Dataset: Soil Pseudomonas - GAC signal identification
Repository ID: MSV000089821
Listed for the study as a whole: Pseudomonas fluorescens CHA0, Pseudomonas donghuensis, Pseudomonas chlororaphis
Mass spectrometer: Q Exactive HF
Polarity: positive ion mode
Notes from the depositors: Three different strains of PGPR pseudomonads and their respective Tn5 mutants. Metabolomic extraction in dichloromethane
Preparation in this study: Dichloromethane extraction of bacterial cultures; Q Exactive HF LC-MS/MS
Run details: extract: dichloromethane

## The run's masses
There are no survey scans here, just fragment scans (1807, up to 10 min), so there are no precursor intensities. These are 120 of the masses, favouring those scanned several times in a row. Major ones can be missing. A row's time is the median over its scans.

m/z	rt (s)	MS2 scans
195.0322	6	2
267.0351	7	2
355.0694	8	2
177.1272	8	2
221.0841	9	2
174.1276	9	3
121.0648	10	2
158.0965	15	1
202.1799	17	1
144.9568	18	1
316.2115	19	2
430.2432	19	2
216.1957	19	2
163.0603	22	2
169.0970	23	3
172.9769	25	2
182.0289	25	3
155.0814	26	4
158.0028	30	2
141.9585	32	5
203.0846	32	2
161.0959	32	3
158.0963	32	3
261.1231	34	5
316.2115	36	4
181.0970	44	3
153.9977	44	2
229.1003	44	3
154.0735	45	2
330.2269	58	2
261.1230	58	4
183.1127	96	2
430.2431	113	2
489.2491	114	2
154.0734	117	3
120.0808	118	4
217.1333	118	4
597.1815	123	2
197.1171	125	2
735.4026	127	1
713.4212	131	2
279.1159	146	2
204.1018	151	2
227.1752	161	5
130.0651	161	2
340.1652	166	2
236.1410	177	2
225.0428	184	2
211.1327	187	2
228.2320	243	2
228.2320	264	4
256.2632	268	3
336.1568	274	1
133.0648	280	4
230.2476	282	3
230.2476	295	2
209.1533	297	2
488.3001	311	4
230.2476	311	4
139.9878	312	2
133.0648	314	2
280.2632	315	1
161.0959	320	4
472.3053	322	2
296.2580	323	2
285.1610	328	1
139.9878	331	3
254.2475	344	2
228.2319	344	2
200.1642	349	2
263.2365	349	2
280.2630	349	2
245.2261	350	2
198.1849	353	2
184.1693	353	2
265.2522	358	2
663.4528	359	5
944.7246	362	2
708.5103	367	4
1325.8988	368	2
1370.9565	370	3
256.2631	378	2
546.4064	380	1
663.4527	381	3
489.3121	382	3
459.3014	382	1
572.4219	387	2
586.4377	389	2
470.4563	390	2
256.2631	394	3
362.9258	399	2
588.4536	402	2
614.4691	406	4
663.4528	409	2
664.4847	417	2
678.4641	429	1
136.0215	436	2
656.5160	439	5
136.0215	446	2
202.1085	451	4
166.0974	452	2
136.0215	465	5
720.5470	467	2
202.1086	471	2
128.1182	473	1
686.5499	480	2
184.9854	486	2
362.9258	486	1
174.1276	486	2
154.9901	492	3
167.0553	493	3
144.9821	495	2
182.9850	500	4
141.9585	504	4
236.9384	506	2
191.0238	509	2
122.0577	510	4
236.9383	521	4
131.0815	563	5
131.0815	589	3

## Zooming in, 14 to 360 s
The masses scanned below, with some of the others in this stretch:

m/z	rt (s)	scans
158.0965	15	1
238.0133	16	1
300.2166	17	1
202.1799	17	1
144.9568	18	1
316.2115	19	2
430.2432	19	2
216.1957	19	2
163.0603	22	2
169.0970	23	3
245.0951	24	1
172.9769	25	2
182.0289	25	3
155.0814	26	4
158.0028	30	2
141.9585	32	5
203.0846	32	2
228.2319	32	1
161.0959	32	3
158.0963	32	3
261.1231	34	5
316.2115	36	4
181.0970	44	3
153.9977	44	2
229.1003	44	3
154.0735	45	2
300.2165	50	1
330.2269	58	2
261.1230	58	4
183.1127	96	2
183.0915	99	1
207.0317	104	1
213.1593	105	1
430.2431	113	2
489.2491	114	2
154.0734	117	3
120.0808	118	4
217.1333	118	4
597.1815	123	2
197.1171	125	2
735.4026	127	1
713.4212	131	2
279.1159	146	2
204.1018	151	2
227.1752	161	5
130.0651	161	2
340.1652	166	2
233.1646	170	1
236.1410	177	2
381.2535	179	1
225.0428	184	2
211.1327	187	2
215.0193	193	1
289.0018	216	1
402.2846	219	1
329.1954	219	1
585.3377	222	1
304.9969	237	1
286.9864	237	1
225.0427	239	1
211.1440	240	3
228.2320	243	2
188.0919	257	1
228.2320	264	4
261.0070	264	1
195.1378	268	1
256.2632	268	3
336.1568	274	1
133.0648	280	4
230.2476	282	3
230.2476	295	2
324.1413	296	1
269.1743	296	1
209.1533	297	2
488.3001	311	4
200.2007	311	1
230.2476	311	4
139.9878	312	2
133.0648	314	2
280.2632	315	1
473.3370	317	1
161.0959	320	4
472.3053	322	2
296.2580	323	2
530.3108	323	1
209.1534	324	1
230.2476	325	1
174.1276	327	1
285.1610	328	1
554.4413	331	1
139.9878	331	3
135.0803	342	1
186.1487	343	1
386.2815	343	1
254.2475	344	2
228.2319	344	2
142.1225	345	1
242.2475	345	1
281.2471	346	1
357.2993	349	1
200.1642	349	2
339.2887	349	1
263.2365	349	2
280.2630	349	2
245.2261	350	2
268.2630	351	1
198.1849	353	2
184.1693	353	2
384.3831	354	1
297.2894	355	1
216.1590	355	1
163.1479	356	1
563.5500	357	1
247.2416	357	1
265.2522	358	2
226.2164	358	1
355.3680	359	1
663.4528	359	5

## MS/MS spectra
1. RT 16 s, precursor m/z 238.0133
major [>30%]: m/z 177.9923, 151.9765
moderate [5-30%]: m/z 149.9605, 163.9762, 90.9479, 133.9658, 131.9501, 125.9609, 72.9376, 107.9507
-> Reads as inorganic or metal-containing ion.

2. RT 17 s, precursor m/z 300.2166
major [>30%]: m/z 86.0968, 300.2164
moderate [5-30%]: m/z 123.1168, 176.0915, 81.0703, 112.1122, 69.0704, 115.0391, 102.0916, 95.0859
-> Likely formula C16H29NO4 ([M+H]+, ion C16H30NO4+).
Candidates for C16H29NO4 [M+H]+, with the chance of each: CCN1C(C)(C)CC(OC(=O)CCC(=O)OC)CC1(C)C: 0.20; CCN1C(C)(C)CC(OC(=O)CCCC(=O)O)CC1(C)C (in silico): 0.10; other: 0.70
Annotated peaks: 69.0704 C5H9+; 81.0703 C6H9+; 86.0968 C5H12N+; 95.0859 C7H11+; 102.0916 C5H12NO+; 112.1122 C7H14N+; 115.0391 C5H7O3+; 123.1168 C9H15+; 176.0915 C7H14NO4+; 300.2164 C16H30NO4+ precursor

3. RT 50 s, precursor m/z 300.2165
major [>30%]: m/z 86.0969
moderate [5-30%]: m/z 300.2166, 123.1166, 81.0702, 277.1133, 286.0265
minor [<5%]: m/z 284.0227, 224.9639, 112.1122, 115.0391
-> Likely formula C16H29NO4 ([M+H]+, ion C16H30NO4+).
Candidates for C16H29NO4 [M+H]+, with the chance of each: CCN1C(C)(C)CC(OC(=O)CCC(=O)OC)CC1(C)C: 0.30; CCN1C(C)(C)CC(OC(=O)CCCC(=O)O)CC1(C)C (in silico): 0.10; other: 0.60
Annotated peaks: 81.0702 C6H9+; 86.0969 C5H12N+; 123.1166 C9H15+; 300.2166 C16H30NO4+ precursor

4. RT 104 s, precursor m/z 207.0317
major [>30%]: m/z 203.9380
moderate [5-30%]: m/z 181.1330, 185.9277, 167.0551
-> Reads as inorganic or metal-containing ion.

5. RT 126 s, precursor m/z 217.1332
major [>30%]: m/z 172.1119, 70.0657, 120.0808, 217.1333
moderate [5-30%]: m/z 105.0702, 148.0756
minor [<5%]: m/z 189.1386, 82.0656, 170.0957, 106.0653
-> Likely formula C13H16N2O ([M+H]+, ion C13H17N2O+).
Annotated peaks: 70.0657 C4H8N+; 105.0702 C8H9+; 120.0808 C8H10N+; 148.0756 C9H10NO+; 172.1119 C12H14N+; 189.1386 C12H17N2+; 217.1333 C13H17N2O+ precursor

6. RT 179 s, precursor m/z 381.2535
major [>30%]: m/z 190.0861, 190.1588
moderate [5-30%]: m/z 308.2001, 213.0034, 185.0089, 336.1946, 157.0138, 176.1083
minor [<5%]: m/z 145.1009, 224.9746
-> Likely formula C24H32N2O2 ([M+H]+, ion C24H33N2O2+). A better scan would help confirm this.
Candidates for C24H32N2O2 [M+H]+, with the chance of each: CCC(Cc1ccc(C)cc1)(C(=O)c1ccc(N2CCOCC2)cc1)N(C)C: 0.42; CCC(Cc1cccc(C)c1)(C(=O)c1ccc(N2CCOCC2)cc1)N(C)C: 0.06; CCC(Cc1ccccc1C)(C(=O)c1ccc(N2CCOCC2)cc1)N(C)C: 0.04; CCCC(Cc1ccccc1)(C(=O)c1ccc(N2CCOCC2)cc1)N(C)C: 0.03; other: 0.45
Annotated peaks: 190.0861 C11H12NO2+; 190.1588 C13H20N+; 308.2001 C21H26NO+

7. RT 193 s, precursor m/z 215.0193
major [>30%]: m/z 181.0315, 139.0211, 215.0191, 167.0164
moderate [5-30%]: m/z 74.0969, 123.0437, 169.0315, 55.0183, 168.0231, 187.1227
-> Likely formula C9H10O2S2 ([M+H]+, ion C9H11O2S2+).
Candidates for C9H10O2S2 [M+H]+, with the chance of each: CSC1=C(SC)C(=O)C(C)=CC1=O: 0.22; CSC1=CC(=O)C(C)=C(SC)C1=O (in silico): 0.08; CSC1=CC(=O)C(SC)=C(C)C1=O (in silico): 0.04; other: 0.66
Annotated peaks: 55.0183 C3H3O+; 123.0437 C7H7O2+; 139.0211 C7H7OS+; 167.0164 C8H7O2S+; 168.0231 C8H8O2S+•; 169.0315 C8H9O2S+; 181.0315 C9H9O2S+; 215.0191 C9H11O2S2+ precursor

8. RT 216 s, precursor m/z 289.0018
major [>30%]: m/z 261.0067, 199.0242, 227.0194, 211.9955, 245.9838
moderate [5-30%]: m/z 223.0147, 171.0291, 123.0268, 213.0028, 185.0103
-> Likely formula C11H12O3S3 ([M+H]+, ion C11H13O3S3+).
Candidates for C11H14O4S3 [M+H-H2O]+, with the chance of each: CSc1c(O)c(SC)c(SC)c(O)c1CC(=O)O: 0.11; other: 0.89
Annotated peaks: 123.0268 C7H7S+; 171.0291 C8H11S2+; 199.0242 C9H11OS2+; 211.9955 C9H8O2S2+•; 227.0194 C10H11O2S2+; 245.9838 C9H10O2S3+•; 261.0067 C10H13O2S3+

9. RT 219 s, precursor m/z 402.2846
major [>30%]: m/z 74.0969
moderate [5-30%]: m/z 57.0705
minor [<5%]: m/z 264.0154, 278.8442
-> Tentative composition C21H40NO6+.
Annotated peaks: 57.0705 C4H9+; 74.0969 C4H12N+

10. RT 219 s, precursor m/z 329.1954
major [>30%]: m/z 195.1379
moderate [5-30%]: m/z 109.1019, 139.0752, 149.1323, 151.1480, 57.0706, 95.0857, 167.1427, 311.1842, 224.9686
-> Likely formula C17H28O6 ([M+H]+, ion C17H29O6+).
Annotated peaks: 57.0706 C4H9+; 95.0857 C7H11+; 109.1019 C8H13+; 139.0752 C8H11O2+; 149.1323 C11H17+; 151.1480 C11H19+; 167.1427 C11H19O+; 195.1379 C12H19O2+

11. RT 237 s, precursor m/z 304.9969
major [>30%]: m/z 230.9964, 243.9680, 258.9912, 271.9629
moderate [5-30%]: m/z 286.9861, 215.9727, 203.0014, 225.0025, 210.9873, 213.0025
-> Tentative composition C11H13O4S3+.
Candidates for C11H12O4S3 [M+H]+, with the chance of each: CSC1=C(CC(=O)O)C(=O)C(SC)=C(SC)C1=O (in silico): 0.12; other: 0.88
Annotated peaks: 203.0014 C8H11S3+; 215.9727 C8H8OS3+•; 230.9964 C9H11OS3+; 243.9680 C9H8O2S3+•; 258.9912 C10H11O2S3+; 271.9629 C10H8O3S3+•; 286.9861 C11H11O3S3+

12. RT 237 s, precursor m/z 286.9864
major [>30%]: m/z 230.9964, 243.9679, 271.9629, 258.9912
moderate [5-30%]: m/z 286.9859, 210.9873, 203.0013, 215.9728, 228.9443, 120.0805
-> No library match. No confident formula. Neutral losses: CO to 258.9912.

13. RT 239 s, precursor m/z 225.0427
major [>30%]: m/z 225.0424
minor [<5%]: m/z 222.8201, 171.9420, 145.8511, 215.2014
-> Reads as inorganic or metal-containing ion.

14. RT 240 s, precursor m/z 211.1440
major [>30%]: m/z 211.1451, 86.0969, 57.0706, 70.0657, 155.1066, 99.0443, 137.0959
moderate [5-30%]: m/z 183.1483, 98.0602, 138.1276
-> [M+H]+ of C11H18N2O2; probably Cyclo(proline-leucine), CC(C)CC1NC(=O)C2CCCN2C1=O or a near isomer.
Annotated peaks: 57.0706 C4H9+; 70.0657 C4H8N+; 86.0969 C5H12N+; 98.0602 C5H8NO+; 99.0443 C5H7O2+; 137.0959 C9H13O+; 138.1276 C9H16N+; 155.1066 C9H15O2+; 183.1483 C10H19N2O+; 211.1451 C11H19N2O2+ precursor

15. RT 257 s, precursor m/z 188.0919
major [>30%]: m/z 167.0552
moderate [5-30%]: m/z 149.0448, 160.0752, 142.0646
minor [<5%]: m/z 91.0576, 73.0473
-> Reads as siloxane background ion.

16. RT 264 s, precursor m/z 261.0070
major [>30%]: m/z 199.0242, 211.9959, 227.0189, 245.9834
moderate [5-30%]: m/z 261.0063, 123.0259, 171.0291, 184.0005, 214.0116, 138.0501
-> [M+H]+ of C10H12O2S3; probably CSC1=C(C)C(=O)C(SC)=C(SC)C1=O or a near isomer.
Candidates for C10H12O2S3 [M+H]+, with the chance of each: CSC1=C(C)C(=O)C(SC)=C(SC)C1=O: 0.19; CSC1=C(C)C(SC)=C(SC)C(=O)C1=O (in silico): 0.03; other: 0.78
Annotated peaks: 123.0259 C7H7S+; 138.0501 C8H10S+•; 171.0291 C8H11S2+; 184.0005 C8H8OS2+•; 199.0242 C9H11OS2+; 211.9959 C9H8O2S2+•; 214.0116 C9H10O2S2+•; 227.0189 C10H11O2S2+; 245.9834 C9H10O2S3+•; 261.0063 C10H13O2S3+ precursor

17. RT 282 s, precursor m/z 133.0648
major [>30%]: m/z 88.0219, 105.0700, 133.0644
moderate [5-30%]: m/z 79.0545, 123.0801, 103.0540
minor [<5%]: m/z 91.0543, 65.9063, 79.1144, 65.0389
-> The ion is C9H9O+.

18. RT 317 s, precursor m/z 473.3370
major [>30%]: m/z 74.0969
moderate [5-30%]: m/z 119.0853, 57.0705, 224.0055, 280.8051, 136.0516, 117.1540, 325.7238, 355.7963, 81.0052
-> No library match. Ranked ion formulas (unconfirmed): C28H45N2O4+, score 0.39. Low-mass fragments fit 119.0853 C9H11+, 74.0969 C4H12N+.

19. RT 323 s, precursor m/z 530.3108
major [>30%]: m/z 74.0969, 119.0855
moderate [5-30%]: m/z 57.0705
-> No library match. Ranked ion formulas (unconfirmed): C30H44NO7+, score 0.68. Under C30H44NO7+: peaks explained: 119.0855 C9H11+, 74.0969 C4H12N+, 57.0705 C4H9+.

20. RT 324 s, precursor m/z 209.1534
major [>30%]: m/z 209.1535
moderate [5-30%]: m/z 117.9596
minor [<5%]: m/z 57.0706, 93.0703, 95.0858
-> Likely formula C13H20O2 ([M+H]+, ion C13H21O2+).
Annotated peaks: 57.0706 C4H9+; 93.0703 C7H9+; 95.0858 C7H11+; 209.1535 C13H21O2+ precursor

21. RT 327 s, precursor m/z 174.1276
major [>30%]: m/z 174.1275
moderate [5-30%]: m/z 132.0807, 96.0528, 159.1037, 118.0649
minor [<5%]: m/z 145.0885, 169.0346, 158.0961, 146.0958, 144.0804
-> [M+H]+ of C12H15N; probably 2,2,4-Trimethyl-1,2-dihydroquinoline, CC1=CC(C)(C)Nc2ccccc21 or a near isomer.
Candidates for C12H15N [M+H]+, with the chance of each: 2,2,4-Trimethyl-1,2-dihydroquinoline, CC1=CC(C)(C)Nc2ccccc21: 0.44; other: 0.56
Annotated peaks: 118.0649 C8H8N+; 132.0807 C9H10N+; 144.0804 C10H10N+; 145.0885 C10H11N+•; 146.0958 C10H12N+; 158.0961 C11H12N+; 159.1037 C11H13N+•; 174.1275 C12H16N+ precursor

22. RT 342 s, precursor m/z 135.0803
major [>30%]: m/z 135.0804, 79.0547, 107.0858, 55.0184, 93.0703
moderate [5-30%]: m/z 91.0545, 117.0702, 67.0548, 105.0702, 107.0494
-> The ion is C9H11O+.
Annotated peaks: 55.0184 C3H3O+; 67.0548 C5H7+; 79.0547 C6H7+; 91.0545 C7H7+; 93.0703 C7H9+; 105.0702 C8H9+; 107.0494 C7H7O+; 107.0858 C8H11+; 117.0702 C9H9+; 135.0804 C9H11O+ precursor

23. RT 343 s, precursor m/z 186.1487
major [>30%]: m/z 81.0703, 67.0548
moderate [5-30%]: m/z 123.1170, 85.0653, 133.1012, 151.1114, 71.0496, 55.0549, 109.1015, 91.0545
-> Likely formula C10H16O2 ([M+NH4]+, ion C10H20NO2+).
Annotated peaks: 55.0549 C4H7+; 67.0548 C5H7+; 71.0496 C4H7O+; 81.0703 C6H9+; 85.0653 C5H9O+; 91.0545 C7H7+; 109.1015 C8H13+; 123.1170 C9H15+; 133.1012 C10H13+; 151.1114 C10H15O+

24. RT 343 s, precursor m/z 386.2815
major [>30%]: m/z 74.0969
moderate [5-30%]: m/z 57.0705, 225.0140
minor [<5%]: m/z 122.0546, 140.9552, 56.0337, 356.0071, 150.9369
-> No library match. Ranked ion formulas (unconfirmed): C21H41NO3P+, score 0.34. Low-mass fragments fit 74.0969 C4H12N+.

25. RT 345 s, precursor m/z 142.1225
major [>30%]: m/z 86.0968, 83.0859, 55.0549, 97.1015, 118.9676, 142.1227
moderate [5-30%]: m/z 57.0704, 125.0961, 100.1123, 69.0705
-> The ion is C8H16NO+.
Annotated peaks: 55.0549 C4H7+; 57.0704 C4H9+; 69.0705 C5H9+; 83.0859 C6H11+; 86.0968 C5H12N+; 97.1015 C7H13+; 100.1123 C6H14N+; 125.0961 C8H13O+; 142.1227 C8H16NO+ precursor

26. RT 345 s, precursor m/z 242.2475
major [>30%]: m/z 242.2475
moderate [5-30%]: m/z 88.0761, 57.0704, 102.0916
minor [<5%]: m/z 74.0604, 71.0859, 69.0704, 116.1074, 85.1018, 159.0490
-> [M+H]+ of C15H31NO; a weak lead is Pentadecanamide, CCCCCCCCCCCCCCC(N)=O or something close to it.
Candidates for C15H31NO [M+H]+, with the chance of each: Pentadecanamide, CCCCCCCCCCCCCCC(N)=O: 0.29; other: 0.71
Annotated peaks: 57.0704 C4H9+; 69.0704 C5H9+; 71.0859 C5H11+; 74.0604 C3H8NO+; 85.1018 C6H13+; 88.0761 C4H10NO+; 102.0916 C5H12NO+; 116.1074 C6H14NO+; 242.2475 C15H32NO+ precursor

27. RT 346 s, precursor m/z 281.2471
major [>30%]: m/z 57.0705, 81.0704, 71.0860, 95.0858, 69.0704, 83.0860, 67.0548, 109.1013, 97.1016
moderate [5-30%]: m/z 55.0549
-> The ion is C18H33O2+.
Annotated peaks: 55.0549 C4H7+; 57.0705 C4H9+; 67.0548 C5H7+; 69.0704 C5H9+; 71.0860 C5H11+; 81.0704 C6H9+; 83.0860 C6H11+; 95.0858 C7H11+; 97.1016 C7H13+; 109.1013 C8H13+

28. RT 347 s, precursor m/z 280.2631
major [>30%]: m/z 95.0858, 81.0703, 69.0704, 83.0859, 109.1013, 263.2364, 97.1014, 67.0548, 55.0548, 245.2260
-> A weak lead: FA 18:2 amide, C18H33NO, [M+H]+.
Annotated peaks: 55.0548 C4H7+; 67.0548 C5H7+; 69.0704 C5H9+; 81.0703 C6H9+; 83.0859 C6H11+; 95.0858 C7H11+; 97.1014 C7H13+; 109.1013 C8H13+; 245.2260 C18H29+; 263.2364 C18H31O+

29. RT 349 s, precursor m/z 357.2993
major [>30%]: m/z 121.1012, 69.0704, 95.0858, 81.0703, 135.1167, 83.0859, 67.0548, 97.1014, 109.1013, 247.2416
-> A weak lead: MG 18:1, C21H40O4, [M+H]+.
Annotated peaks: 67.0548 C5H7+; 69.0704 C5H9+; 81.0703 C6H9+; 83.0859 C6H11+; 95.0858 C7H11+; 97.1014 C7H13+; 109.1013 C8H13+; 121.1012 C9H13+; 135.1167 C10H15+; 247.2416 C18H31+

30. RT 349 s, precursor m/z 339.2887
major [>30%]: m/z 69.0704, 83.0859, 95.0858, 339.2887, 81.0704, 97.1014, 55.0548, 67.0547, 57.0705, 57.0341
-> Elutes with scan 29, and the two masses fit one molecule, C21H40O4, as [M+H]+ there and [M+H-H2O]+ here. That would make the ion C21H39O3+.
Annotated peaks: 55.0548 C4H7+; 57.0341 C3H5O+; 57.0705 C4H9+; 67.0547 C5H7+; 69.0704 C5H9+; 81.0704 C6H9+; 83.0859 C6H11+; 95.0858 C7H11+; 97.1014 C7H13+; 339.2887 C21H39O3+ precursor

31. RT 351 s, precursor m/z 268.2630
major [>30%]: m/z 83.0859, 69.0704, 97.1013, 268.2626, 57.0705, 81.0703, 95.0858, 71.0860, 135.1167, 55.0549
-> The ion is C17H34NO+.
Annotated peaks: 55.0549 C4H7+; 57.0705 C4H9+; 69.0704 C5H9+; 71.0860 C5H11+; 81.0703 C6H9+; 83.0859 C6H11+; 95.0858 C7H11+; 97.1013 C7H13+; 135.1167 C10H15+; 268.2626 C17H34NO+ precursor

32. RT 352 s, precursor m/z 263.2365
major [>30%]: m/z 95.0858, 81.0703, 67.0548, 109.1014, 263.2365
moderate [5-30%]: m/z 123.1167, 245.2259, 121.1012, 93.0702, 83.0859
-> Comes out with scan 28, and together they fit one molecule, C18H33NO, as [M+H]+ there and [M+H-NH3]+ here. So this ion is probably C18H31O+.
Annotated peaks: 67.0548 C5H7+; 81.0703 C6H9+; 83.0859 C6H11+; 93.0702 C7H9+; 95.0858 C7H11+; 109.1014 C8H13+; 121.1012 C9H13+; 123.1167 C9H15+; 245.2259 C18H29+; 263.2365 C18H31O+ precursor

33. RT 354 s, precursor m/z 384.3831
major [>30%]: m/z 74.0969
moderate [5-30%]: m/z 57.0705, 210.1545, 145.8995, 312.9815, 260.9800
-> The ion is C24H50NO2+.
Annotated peaks: 57.0705 C4H9+; 74.0969 C4H12N+

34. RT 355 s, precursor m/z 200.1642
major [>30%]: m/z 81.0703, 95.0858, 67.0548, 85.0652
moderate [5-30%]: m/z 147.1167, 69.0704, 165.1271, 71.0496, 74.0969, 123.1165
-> The ion is C11H22NO2+.
Annotated peaks: 67.0548 C5H7+; 69.0704 C5H9+; 71.0496 C4H7O+; 74.0969 C4H12N+; 81.0703 C6H9+; 85.0652 C5H9O+; 95.0858 C7H11+; 123.1165 C9H15+; 147.1167 C11H15+; 165.1271 C11H17O+

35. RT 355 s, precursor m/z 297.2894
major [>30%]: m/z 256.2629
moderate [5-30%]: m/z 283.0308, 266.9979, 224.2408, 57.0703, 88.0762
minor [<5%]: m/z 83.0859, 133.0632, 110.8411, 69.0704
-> Tentative composition C18H37N2O+.
Annotated peaks: 57.0703 C4H9+; 83.0859 C6H11+; 88.0762 C4H10NO+; 256.2629 C16H34NO+

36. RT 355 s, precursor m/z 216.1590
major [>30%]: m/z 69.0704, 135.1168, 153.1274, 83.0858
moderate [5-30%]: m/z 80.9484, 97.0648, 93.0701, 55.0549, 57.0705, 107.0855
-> The ion is C11H22NO3+.
Annotated peaks: 55.0549 C4H7+; 57.0705 C4H9+; 69.0704 C5H9+; 83.0858 C6H11+; 93.0701 C7H9+; 97.0648 C6H9O+; 107.0855 C8H11+; 135.1168 C10H15+; 153.1274 C10H17O+

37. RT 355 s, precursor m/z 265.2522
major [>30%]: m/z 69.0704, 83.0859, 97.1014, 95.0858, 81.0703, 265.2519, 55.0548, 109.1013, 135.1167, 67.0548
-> Likely formula C18H34O2 ([M+H-H2O]+, ion C18H33O+).
Annotated peaks: 55.0548 C4H7+; 67.0548 C5H7+; 69.0704 C5H9+; 81.0703 C6H9+; 83.0859 C6H11+; 95.0858 C7H11+; 97.1014 C7H13+; 109.1013 C8H13+; 135.1167 C10H15+; 265.2519 C18H33O+ precursor

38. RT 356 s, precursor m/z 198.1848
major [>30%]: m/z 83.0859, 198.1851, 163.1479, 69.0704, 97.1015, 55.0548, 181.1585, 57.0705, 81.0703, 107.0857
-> The ion is C12H24NO+.
Candidates for C12H25NO2 [M+H-H2O]+, with the chance of each: 3-hydroxydodecanamide, CCCCCCCCCC(O)CC(N)=O: 0.07; CCCCCCC(O)CCCCC(N)=O (in silico): 0.03; other: 0.90
Annotated peaks: 55.0548 C4H7+; 57.0705 C4H9+; 69.0704 C5H9+; 81.0703 C6H9+; 83.0859 C6H11+; 97.1015 C7H13+; 107.0857 C8H11+; 163.1479 C12H19+; 181.1585 C12H21O+; 198.1851 C12H24NO+ precursor

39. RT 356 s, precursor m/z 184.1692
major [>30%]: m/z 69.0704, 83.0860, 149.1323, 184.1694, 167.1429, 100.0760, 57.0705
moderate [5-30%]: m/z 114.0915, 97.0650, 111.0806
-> The ion is C11H22NO+.
Candidates for C11H23NO2 [M+H-H2O]+, with the chance of each: 3-hydroxyundecanamide, CCCCCCCCC(O)CC(N)=O: 0.23; other: 0.77
Annotated peaks: 57.0705 C4H9+; 69.0704 C5H9+; 83.0860 C6H11+; 97.0650 C6H9O+; 100.0760 C5H10NO+; 111.0806 C7H11O+; 114.0915 C6H12NO+; 149.1323 C11H17+; 167.1429 C11H19O+; 184.1694 C11H22NO+ precursor

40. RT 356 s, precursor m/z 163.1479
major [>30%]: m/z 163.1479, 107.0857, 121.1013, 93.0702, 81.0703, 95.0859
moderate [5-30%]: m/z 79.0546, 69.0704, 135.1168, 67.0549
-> The ion is C12H19+.
Annotated peaks: 67.0549 C5H7+; 69.0704 C5H9+; 79.0546 C6H7+; 81.0703 C6H9+; 93.0702 C7H9+; 95.0859 C7H11+; 107.0857 C8H11+; 121.1013 C9H13+; 135.1168 C10H15+; 163.1479 C12H19+ precursor

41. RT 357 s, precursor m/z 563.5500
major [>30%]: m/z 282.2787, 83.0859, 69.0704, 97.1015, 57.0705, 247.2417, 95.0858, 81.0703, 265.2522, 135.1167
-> The ion is C36H71N2O2+.
Annotated peaks: 57.0705 C4H9+; 69.0704 C5H9+; 81.0703 C6H9+; 83.0859 C6H11+; 95.0858 C7H11+; 97.1015 C7H13+; 135.1167 C10H15+; 247.2417 C18H31+; 265.2522 C18H33O+; 282.2787 C18H36NO+

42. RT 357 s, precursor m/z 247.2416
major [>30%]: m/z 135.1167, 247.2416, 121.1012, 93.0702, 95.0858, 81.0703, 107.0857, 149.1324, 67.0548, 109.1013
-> Appears at about the same time as scan 37, and together they fit one molecule, C18H34O2, as [M+H-H2O]+ there and [M+H-2H2O]+ here. So this ion is probably C18H31+.
Annotated peaks: 67.0548 C5H7+; 81.0703 C6H9+; 93.0702 C7H9+; 95.0858 C7H11+; 107.0857 C8H11+; 109.1013 C8H13+; 121.1012 C9H13+; 135.1167 C10H15+; 149.1324 C11H17+; 247.2416 C18H31+ precursor

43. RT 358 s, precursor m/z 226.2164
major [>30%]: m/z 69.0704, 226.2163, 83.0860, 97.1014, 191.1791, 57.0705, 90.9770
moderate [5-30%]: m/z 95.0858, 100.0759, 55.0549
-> The ion is C14H28NO+.
Annotated peaks: 55.0549 C4H7+; 57.0705 C4H9+; 69.0704 C5H9+; 83.0860 C6H11+; 95.0858 C7H11+; 97.1014 C7H13+; 100.0759 C5H10NO+; 191.1791 C14H23+; 226.2163 C14H28NO+ precursor

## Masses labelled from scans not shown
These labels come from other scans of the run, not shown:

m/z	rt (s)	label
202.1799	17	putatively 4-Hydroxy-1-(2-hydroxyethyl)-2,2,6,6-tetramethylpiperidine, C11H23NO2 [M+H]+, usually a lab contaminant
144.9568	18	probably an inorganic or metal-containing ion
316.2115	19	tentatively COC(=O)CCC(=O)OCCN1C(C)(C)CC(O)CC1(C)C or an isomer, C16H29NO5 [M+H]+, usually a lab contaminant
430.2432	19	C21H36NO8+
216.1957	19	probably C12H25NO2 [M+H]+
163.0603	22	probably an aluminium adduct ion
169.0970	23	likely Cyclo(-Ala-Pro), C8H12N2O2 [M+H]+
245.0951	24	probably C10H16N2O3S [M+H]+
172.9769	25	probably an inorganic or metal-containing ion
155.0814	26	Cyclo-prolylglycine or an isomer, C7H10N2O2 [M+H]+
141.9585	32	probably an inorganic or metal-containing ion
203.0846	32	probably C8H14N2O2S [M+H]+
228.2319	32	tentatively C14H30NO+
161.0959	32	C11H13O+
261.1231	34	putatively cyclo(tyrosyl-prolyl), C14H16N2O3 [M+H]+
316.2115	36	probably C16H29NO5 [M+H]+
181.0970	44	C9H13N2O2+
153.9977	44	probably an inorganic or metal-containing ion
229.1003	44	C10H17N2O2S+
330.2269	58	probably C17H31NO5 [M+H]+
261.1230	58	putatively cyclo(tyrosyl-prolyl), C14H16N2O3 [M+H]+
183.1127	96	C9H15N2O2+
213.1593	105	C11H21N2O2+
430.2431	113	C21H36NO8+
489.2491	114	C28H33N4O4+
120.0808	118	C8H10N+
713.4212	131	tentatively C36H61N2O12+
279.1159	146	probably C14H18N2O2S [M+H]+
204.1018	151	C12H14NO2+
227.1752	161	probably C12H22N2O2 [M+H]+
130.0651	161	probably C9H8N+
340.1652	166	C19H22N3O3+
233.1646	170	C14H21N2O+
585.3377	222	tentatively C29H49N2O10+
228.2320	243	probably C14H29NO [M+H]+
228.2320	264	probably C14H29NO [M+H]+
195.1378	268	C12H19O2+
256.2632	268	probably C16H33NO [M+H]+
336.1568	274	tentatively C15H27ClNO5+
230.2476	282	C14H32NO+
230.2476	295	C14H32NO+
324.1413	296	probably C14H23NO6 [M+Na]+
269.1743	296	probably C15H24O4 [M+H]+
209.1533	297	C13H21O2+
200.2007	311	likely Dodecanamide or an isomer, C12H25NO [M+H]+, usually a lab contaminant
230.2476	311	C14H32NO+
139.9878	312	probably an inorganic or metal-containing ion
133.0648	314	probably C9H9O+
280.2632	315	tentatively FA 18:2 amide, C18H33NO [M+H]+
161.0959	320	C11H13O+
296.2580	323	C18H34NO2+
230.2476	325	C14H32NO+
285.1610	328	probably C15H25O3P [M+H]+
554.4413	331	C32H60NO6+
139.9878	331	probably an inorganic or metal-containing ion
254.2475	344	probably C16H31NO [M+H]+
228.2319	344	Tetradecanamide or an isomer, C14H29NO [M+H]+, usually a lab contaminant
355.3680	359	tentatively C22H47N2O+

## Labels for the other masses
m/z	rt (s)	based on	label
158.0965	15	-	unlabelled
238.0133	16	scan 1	probably an inorganic or metal-containing ion
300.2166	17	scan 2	probably C16H29NO4 [M+H]+
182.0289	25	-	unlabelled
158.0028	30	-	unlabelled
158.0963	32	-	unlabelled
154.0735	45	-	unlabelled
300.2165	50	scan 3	probably C16H29NO4 [M+H]+
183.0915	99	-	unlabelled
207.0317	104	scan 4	probably an inorganic or metal-containing ion
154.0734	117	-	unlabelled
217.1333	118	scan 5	probably C13H16N2O [M+H]+
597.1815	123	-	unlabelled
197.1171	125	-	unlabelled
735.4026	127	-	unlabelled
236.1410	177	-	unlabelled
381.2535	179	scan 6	probably C24H32N2O2 [M+H]+
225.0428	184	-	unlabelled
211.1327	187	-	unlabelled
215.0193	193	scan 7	probably C9H10O2S2 [M+H]+
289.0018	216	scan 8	probably C11H12O3S3 [M+H]+
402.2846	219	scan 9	tentatively C21H40NO6+
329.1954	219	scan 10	probably C17H28O6 [M+H]+
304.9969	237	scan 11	tentatively C11H13O4S3+
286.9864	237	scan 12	unlabelled
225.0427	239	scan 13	probably an inorganic or metal-containing ion
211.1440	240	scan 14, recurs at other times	likely Cyclo(proline-leucine) or an isomer, C11H18N2O2 [M+H]+ (perhaps background, or a peak's tail)
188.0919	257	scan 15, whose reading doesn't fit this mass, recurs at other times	unlabelled (perhaps background, or a peak's tail)
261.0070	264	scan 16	likely CSC1=C(C)C(=O)C(SC)=C(SC)C1=O or an isomer, C10H12O2S3 [M+H]+
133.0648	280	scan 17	probably C9H9O+
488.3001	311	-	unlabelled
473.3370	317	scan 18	unlabelled
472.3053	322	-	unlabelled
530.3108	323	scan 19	unlabelled
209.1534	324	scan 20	probably C13H20O2 [M+H]+
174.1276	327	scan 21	likely 2,2,4-Trimethyl-1,2-dihydroquinoline or an isomer, C12H15N [M+H]+, usually a lab contaminant
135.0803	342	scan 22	C9H11O+
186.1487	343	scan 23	probably C10H16O2 [M+NH4]+
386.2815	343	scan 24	unlabelled
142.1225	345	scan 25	C8H16NO+
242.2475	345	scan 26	tentatively Pentadecanamide or an isomer, C15H31NO [M+H]+
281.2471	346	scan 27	C18H33O2+
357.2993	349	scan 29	tentatively MG 18:1, C21H40O4 [M+H]+
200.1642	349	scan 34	C11H22NO2+
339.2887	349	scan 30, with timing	probably [M+H-H2O]+ of the molecule that gives 357.2993 (tentatively MG 18:1)
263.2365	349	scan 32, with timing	probably [M+H-NH3]+ of the molecule that gives 280.2630 (tentatively FA 18:2 amide)
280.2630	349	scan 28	tentatively FA 18:2 amide, C18H33NO [M+H]+
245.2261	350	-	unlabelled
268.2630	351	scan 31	C17H34NO+
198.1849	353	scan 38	C12H24NO+
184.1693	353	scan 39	C11H22NO+
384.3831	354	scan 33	C24H50NO2+
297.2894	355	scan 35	tentatively C18H37N2O+
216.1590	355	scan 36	C11H22NO3+
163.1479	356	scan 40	C12H19+
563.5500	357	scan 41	C36H71N2O2+
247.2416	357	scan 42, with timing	probably [M+H-2H2O]+ of the molecule that gives 265.2522 (C18H34O2)
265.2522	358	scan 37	probably C18H34O2 [M+H-H2O]+
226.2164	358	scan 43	C14H28NO+
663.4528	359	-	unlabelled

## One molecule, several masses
- At 349 s, 2 masses probably come from one molecule, tentatively MG 18:1 (C21H40O4): 357.2993 [M+H]+ and 339.2887 [M+H-H2O]+.
- At 349 s, 2 masses probably come from one molecule, tentatively FA 18:2 amide (C18H33NO): 280.2630 [M+H]+ and 263.2365 [M+H-NH3]+.
- At 358 s, 2 masses probably come from one molecule, C18H34O2: 265.2522 [M+H-H2O]+ and 247.2416 [M+H-2H2O]+.